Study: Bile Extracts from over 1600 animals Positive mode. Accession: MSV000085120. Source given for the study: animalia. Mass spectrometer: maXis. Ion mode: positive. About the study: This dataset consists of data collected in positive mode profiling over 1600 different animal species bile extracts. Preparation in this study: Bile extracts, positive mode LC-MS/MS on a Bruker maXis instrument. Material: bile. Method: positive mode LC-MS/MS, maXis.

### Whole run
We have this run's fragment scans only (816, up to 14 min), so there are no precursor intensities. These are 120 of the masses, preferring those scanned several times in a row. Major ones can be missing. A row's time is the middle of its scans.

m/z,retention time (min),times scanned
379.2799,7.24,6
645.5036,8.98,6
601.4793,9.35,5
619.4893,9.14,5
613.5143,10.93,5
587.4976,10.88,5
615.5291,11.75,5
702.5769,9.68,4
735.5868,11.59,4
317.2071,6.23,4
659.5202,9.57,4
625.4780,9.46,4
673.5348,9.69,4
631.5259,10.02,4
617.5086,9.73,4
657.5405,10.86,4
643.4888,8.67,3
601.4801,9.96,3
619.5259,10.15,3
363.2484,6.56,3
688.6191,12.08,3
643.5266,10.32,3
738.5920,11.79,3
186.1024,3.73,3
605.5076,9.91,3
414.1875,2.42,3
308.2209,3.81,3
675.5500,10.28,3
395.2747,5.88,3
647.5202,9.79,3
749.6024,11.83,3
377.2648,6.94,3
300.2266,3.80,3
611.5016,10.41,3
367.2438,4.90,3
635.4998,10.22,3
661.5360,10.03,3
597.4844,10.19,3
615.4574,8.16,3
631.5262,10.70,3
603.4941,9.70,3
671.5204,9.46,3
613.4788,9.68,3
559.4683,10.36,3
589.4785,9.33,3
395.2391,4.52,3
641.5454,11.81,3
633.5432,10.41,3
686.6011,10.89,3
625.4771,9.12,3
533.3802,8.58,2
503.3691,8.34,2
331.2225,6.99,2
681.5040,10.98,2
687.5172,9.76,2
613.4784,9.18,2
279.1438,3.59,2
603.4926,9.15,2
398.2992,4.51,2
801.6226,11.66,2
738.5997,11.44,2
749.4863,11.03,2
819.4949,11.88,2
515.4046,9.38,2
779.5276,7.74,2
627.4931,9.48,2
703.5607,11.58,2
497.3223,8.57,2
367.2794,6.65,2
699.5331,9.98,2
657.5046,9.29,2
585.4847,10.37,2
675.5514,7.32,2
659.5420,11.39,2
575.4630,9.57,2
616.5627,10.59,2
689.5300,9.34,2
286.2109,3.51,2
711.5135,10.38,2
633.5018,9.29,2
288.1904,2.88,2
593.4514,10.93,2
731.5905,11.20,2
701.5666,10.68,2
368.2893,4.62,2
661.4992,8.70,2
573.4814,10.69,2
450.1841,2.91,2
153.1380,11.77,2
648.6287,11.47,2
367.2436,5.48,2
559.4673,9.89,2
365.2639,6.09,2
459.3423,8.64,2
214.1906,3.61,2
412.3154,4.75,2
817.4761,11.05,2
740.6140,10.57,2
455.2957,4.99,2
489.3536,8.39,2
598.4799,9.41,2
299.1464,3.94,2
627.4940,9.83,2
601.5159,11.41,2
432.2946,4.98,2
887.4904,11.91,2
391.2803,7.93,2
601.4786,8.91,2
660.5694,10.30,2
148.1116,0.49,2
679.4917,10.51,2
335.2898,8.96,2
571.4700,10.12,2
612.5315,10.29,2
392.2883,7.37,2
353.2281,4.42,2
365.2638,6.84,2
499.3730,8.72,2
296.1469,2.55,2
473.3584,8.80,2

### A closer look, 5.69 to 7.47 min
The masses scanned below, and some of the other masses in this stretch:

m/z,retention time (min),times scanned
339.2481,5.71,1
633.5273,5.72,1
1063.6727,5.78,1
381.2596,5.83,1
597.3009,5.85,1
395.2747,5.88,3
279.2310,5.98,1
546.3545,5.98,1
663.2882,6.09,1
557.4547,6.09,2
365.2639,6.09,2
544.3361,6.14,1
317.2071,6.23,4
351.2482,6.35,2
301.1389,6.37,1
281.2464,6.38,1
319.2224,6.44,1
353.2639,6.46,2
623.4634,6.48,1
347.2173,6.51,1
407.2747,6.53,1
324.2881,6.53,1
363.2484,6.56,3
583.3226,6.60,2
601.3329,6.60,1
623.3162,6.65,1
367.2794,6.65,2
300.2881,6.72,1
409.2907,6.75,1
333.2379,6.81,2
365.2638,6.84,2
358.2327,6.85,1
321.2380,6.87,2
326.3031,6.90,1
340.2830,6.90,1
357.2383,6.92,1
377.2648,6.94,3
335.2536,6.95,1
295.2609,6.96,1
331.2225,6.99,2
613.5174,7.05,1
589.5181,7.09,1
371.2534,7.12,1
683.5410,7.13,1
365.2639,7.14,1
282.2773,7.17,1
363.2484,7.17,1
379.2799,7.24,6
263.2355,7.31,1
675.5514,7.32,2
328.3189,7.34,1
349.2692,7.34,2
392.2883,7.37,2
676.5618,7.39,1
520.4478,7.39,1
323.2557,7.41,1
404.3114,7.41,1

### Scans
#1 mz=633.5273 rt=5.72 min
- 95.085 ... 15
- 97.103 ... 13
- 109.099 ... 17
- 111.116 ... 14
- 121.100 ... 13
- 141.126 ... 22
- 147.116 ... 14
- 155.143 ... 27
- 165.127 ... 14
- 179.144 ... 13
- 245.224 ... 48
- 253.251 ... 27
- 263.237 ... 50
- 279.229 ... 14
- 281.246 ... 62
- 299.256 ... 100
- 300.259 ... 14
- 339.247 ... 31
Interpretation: Composition C36H73O8+; not identified further. Confidence 0.99. Likely class: Fatty Acyls.
Annotated peaks:
- 299.256 C18H35O3+
- 281.246 C18H33O2+
- 279.229 C18H31O2+
- 263.237 C18H31O+
- 253.251 C17H33O+
- 245.224 C18H29+
- 179.144 C12H19O+
- 165.127 C11H17O+
- 155.143 C10H19O+
- 147.116 C11H15+
- 141.126 C9H17O+
- 121.100 C9H13+
- 111.116 C8H15+
- 95.085 C7H11+

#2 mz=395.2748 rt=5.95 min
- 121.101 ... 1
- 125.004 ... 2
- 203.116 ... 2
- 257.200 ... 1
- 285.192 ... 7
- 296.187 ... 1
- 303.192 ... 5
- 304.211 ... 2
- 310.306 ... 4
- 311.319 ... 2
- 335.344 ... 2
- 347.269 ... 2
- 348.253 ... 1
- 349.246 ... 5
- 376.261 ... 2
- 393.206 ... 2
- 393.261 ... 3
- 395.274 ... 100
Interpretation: Precursor loses CH4S to 347.269, C3H9NO2 to 304.211. Formula candidates: C18H39N2O7+, score 0.13.

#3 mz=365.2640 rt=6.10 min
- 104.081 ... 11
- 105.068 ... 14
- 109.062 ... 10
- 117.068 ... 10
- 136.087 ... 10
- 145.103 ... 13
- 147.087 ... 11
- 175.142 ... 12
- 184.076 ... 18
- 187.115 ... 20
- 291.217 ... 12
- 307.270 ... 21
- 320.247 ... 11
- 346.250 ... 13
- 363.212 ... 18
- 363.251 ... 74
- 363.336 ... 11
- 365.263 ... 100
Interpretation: Fragments with one fitting formula: 104.081 C3H10N3O+.

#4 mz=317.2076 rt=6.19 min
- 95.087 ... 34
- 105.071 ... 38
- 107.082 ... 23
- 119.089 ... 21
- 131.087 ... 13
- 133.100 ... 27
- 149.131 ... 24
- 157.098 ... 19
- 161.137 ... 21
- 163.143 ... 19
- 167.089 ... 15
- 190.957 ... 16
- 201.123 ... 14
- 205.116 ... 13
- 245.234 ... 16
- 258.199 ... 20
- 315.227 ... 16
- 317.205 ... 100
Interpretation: Composition C18H30NaO3+; not identified further. This ion alone may not settle the call.

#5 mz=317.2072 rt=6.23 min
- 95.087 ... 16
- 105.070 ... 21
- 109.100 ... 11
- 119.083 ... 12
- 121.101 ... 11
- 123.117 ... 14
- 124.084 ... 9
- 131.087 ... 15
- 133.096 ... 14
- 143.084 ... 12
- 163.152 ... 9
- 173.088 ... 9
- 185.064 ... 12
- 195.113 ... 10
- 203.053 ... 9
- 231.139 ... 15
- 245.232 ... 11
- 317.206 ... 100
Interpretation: Composition C18H30NaO3+; not identified further. This ion alone may not settle the call.

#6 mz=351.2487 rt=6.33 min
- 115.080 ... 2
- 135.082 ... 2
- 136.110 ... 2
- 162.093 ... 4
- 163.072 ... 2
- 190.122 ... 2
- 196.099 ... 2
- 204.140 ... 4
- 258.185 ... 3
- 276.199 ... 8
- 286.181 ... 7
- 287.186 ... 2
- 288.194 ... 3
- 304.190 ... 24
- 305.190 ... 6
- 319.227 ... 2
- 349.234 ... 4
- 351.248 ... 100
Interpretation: Unassigned.

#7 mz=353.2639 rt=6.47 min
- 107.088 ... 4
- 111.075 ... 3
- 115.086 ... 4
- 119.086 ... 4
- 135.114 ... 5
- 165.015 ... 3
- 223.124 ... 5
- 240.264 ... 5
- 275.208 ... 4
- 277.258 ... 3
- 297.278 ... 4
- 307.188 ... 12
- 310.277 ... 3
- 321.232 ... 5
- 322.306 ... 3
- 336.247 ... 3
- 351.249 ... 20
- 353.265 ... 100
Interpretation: Tentative composition C21H37O4+. A better scan would help confirm this.

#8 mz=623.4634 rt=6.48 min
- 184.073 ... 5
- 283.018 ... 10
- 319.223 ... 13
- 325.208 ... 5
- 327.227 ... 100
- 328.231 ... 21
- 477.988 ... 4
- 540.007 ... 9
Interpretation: Tentative composition C35H63N2O7+. This ion alone may not settle the call. Confidence 0.67.
Annotated peaks:
- 327.227 C17H31N2O4+

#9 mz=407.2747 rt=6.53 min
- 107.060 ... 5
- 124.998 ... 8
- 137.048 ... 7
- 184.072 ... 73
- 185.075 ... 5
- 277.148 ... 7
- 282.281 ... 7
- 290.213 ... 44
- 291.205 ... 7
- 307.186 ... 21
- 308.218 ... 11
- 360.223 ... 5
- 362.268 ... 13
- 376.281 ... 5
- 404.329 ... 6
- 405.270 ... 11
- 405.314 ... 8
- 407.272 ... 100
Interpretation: Unassigned.

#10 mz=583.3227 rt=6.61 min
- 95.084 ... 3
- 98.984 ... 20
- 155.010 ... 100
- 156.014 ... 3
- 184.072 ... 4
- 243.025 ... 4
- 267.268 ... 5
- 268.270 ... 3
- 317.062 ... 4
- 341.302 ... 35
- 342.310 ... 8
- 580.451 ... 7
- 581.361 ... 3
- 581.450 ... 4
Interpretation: Probably LPI 18:0, C27H53O12P, as [M+H-H2O]+. Confidence 0.75.
Annotated peaks:
- 341.302 C21H41O3+
- 267.268 C18H35O+
- 155.010 C3H8O5P+
- 98.984 H4O4P+

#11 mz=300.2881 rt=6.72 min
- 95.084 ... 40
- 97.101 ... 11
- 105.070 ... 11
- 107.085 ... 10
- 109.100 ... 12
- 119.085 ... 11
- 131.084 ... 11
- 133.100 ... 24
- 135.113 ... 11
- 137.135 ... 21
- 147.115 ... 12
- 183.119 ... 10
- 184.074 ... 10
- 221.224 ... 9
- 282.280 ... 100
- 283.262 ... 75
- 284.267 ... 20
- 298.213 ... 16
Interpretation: Composition C18H38NO2+; not identified further. Confidence 1.00.
Annotated peaks:
- 283.262 C18H35O2+ loss of NH3
- 282.280 C18H36NO+ loss of H2O
- 221.224 C16H29+
- 133.100 C10H13+
- 119.085 C9H11+
- 109.100 C8H13+
- 107.085 C8H11+
- 105.070 C8H9+
- 97.101 C7H13+
Structure candidates for C18H37NO2 [M+H]+, most likely first:
- Palmitoylethanolamide, CCCCCCCCCCCCCCCC(=O)NCCO, p=28%
- none of these, p=72%

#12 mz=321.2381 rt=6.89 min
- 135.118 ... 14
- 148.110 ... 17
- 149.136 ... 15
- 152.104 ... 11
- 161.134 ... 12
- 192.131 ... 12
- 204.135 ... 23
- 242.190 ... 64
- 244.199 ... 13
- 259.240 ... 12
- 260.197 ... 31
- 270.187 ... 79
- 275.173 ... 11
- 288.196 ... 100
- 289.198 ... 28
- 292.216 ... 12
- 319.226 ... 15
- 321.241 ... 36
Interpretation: Fragments with one fitting formula: 135.118 C10H15+.

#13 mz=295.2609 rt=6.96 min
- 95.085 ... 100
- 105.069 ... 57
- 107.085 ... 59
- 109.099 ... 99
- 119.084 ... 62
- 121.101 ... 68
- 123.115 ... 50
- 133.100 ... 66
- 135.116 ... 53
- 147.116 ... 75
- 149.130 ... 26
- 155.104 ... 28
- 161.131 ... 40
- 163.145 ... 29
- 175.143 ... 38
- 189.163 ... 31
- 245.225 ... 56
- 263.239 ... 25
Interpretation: Composition C19H35O2+; not identified further. Confidence 1.00. Likely class: Fatty Acyls.
Annotated peaks:
- 263.239 C18H31O+ loss of CH4O
- 245.225 C18H29+
- 161.131 C12H17+
- 147.116 C11H15+
- 135.116 C10H15+
- 133.100 C10H13+
- 121.101 C9H13+
- 119.084 C9H11+
- 107.085 C8H11+
- 105.069 C8H9+
- 95.085 C7H11+

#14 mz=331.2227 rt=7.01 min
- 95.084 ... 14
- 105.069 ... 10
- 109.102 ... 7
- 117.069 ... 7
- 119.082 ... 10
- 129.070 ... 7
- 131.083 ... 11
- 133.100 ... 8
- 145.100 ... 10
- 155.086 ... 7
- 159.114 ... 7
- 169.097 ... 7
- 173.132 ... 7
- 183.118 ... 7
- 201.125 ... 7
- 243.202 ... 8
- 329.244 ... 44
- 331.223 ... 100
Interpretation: Composition C19H32NaO3+; not identified further. Confidence 0.96. Likely class: Fatty Acyls. This ion alone may not settle the call.
Annotated peaks:
- 331.223 C19H32NaO3+ precursor
- 201.125 C12H18NaO+
- 173.132 C13H17+
- 155.086 C12H11+
- 145.100 C11H13+
- 129.070 C10H9+
- 109.102 C8H13+
- 105.069 C8H9+

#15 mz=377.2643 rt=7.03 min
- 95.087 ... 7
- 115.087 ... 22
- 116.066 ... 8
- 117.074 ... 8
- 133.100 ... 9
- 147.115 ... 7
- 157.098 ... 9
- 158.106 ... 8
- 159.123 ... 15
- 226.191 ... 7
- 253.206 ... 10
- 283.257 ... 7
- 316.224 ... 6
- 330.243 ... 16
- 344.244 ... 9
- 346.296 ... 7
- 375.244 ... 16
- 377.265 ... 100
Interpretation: Tentative composition C21H38NaO4+. This ion alone may not settle the call.

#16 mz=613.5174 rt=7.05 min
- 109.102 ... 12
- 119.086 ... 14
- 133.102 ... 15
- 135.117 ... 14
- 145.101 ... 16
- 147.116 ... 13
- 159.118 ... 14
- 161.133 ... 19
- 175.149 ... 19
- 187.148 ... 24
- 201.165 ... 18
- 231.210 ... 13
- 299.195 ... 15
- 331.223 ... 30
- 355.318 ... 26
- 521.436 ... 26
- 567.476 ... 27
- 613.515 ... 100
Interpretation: Tentative composition C40H69O4+. Confidence 0.84.
Annotated peaks:
- 613.515 C40H69O4+ precursor
- 567.476 C38H63O3+ loss of C2H6O
- 355.318 C22H43O3+
- 331.223 C21H31O3+
- 231.210 C17H27+
- 201.165 C15H21+
- 187.148 C14H19+
- 175.149 C13H19+
- 161.133 C12H17+
- 147.116 C11H15+
- 145.101 C11H13+
- 135.117 C10H15+
- 133.102 C10H13+
- 119.086 C9H11+
- 109.102 C8H13+

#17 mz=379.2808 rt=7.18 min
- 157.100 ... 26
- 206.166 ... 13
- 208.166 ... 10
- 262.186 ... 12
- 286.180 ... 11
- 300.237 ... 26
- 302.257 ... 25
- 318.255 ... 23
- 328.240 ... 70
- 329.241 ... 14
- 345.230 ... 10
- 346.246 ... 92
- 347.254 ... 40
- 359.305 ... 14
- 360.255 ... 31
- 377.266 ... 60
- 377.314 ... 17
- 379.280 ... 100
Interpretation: Probably MG 18:1, C21H40O4, as [M+Na]+. This ion alone may not settle the call. Confidence 0.86.
Annotated peaks:
- 379.280 C21H40NaO4+ precursor
- 347.254 C20H36NaO3+ loss of CH4O
- 157.100 C12H13+

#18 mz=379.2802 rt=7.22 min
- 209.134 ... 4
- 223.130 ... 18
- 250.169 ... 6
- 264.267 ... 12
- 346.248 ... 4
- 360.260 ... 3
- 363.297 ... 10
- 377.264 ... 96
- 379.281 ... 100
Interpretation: Not annotated.

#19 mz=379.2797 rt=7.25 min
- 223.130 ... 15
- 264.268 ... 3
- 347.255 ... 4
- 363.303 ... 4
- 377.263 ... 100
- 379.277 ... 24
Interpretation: Formula candidates: C18H39N2O6+, score 0.36.

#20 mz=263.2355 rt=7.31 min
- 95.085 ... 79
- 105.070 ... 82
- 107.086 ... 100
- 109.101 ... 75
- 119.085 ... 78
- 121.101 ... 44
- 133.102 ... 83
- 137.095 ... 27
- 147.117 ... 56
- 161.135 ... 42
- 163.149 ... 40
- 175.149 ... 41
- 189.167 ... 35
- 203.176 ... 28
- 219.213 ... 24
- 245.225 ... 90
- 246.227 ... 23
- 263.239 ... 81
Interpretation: Composition C18H31O+; not identified further. Confidence 1.00. Likely class: Fatty Acyls.
Annotated peaks:
- 263.239 C18H31O+ precursor
- 245.225 C18H29+ loss of H2O
- 175.149 C13H19+ loss of C5H12O
- 163.149 C12H19+
- 147.117 C11H15+
- 137.095 C9H13O+
- 133.102 C10H13+
- 121.101 C9H13+
- 119.085 C9H11+
- 109.101 C8H13+
- 107.086 C8H11+
- 105.070 C8H9+
- 95.085 C7H11+

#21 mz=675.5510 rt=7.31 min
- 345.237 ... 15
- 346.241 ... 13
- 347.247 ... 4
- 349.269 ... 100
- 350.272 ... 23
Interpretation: Formula candidates: C37H75N2O8+, score 0.11.

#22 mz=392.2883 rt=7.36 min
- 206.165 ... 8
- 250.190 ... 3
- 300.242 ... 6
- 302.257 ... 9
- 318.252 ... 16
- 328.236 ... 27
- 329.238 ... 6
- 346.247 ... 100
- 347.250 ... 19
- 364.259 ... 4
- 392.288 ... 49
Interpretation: Precursor loses C2H6O to 346.247. Formula candidates: C22H38N3O3+, score 0.17.

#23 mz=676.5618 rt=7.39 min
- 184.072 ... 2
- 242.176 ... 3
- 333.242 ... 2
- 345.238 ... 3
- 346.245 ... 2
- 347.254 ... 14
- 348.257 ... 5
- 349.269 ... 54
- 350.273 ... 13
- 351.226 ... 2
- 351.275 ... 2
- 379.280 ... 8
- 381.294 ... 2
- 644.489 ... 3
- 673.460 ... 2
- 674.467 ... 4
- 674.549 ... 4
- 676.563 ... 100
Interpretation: Formula candidates: C40H74N3O5+, score 0.09.

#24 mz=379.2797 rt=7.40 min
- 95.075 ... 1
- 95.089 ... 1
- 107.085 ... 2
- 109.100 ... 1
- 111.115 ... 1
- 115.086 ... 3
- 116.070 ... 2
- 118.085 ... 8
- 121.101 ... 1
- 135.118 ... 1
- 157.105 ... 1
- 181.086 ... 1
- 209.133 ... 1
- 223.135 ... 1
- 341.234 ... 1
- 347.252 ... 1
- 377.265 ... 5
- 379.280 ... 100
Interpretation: Precursor loses CH4O to 347.252. Fragments with one fitting formula: 135.118 C10H15+, 118.085 C5H12NO2+, 116.070 C5H10NO2+, 115.086 C5H11N2O+, 107.085 C8H11+. Formula candidates: C18H39N2O6+, score 0.08.

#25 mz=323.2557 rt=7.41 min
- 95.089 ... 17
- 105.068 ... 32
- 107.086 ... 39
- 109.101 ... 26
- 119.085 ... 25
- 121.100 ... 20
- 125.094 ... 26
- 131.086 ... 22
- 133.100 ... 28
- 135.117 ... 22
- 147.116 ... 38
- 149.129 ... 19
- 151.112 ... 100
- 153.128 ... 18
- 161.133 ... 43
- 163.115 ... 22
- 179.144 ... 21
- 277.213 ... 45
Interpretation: Tentatively the lipid FA 18:3;O ethyl ester (C20H34O3, [M+H]+). Confidence 0.50.
Annotated peaks:
- 277.213 C18H29O2+ loss of C2H6O
- 179.144 C12H19O+
- 161.133 C12H17+
- 153.128 C10H17O+
- 151.112 C10H15O+
- 147.116 C11H15+
- 135.117 C10H15+
- 133.100 C10H13+
- 131.086 C10H11+
- 121.100 C9H13+
- 119.085 C9H11+
- 109.101 C8H13+
- 107.086 C8H11+
- 105.068 C8H9+

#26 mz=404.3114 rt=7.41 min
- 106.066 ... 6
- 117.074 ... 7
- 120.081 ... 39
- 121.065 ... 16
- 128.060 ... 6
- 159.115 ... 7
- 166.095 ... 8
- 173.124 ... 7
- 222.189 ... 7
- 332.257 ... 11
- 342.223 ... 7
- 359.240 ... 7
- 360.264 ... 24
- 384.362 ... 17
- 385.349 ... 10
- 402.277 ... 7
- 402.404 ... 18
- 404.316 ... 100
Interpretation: Composition C25H42NO3+; not identified further. A better scan would help confirm this.

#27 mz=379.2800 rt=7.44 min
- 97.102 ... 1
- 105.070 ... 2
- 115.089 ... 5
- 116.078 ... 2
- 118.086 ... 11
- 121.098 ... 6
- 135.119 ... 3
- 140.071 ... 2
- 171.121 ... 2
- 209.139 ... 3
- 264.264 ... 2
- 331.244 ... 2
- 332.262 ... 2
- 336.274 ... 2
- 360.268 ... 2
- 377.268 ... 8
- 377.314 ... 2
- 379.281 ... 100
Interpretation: Precursor loses HNCO to 336.274. Fragments with one fitting formula: 118.086 C5H12NO2+, 105.070 C8H9+, 97.102 C7H13+.

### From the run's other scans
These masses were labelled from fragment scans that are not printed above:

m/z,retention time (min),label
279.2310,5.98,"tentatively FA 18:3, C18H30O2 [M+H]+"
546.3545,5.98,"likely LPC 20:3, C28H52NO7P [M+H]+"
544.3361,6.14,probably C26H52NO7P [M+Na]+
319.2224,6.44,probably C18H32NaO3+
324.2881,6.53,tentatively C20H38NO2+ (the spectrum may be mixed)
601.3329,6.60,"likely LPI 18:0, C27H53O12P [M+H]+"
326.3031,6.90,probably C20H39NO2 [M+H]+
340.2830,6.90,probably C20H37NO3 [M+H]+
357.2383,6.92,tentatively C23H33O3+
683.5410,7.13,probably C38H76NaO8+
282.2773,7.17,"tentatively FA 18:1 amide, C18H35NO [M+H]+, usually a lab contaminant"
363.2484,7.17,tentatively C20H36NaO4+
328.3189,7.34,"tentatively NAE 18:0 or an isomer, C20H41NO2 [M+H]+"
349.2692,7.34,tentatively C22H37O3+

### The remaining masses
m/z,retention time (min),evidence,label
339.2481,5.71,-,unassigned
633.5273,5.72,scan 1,C36H73O8+
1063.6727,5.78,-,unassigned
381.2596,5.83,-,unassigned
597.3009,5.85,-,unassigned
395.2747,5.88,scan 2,unassigned
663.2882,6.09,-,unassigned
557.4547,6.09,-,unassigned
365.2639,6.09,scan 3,unassigned
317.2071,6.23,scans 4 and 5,probably C18H30NaO3+
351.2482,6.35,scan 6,unassigned
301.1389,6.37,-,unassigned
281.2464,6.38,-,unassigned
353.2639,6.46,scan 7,tentatively C21H37O4+
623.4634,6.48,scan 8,tentatively C35H63N2O7+
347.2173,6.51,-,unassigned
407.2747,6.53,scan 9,unassigned
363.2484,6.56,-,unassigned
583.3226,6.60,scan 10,"likely LPI 18:0, C27H53O12P [M+H-H2O]+"
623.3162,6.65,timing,probably [M+Na]+ of the molecule that gives 601.3329 (likely LPI 18:0)
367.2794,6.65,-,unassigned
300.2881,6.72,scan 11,C18H38NO2+
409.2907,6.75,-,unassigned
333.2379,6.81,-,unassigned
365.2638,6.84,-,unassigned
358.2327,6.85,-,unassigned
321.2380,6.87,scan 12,unassigned
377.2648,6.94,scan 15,tentatively C21H38NaO4+
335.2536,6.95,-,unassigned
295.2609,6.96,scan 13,C19H35O2+
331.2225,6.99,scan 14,probably C19H32NaO3+
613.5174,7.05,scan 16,tentatively C40H69O4+
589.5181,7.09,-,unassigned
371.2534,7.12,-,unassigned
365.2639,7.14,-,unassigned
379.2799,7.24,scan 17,"likely MG 18:1, C21H40O4 [M+Na]+"
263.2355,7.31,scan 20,C18H31O+
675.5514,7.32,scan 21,unassigned
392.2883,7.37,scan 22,unassigned
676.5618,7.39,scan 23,unassigned
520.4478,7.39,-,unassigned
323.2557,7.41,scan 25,"tentatively FA 18:3;O ethyl ester, C20H34O3 [M+H]+"
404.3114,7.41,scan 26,probably C25H42NO3+

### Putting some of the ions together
- At 6.60 min, 2 masses probably come from one molecule, likely LPI 18:0 (C27H53O12P): 601.3329 [M+H]+ and 623.3162 [M+Na]+.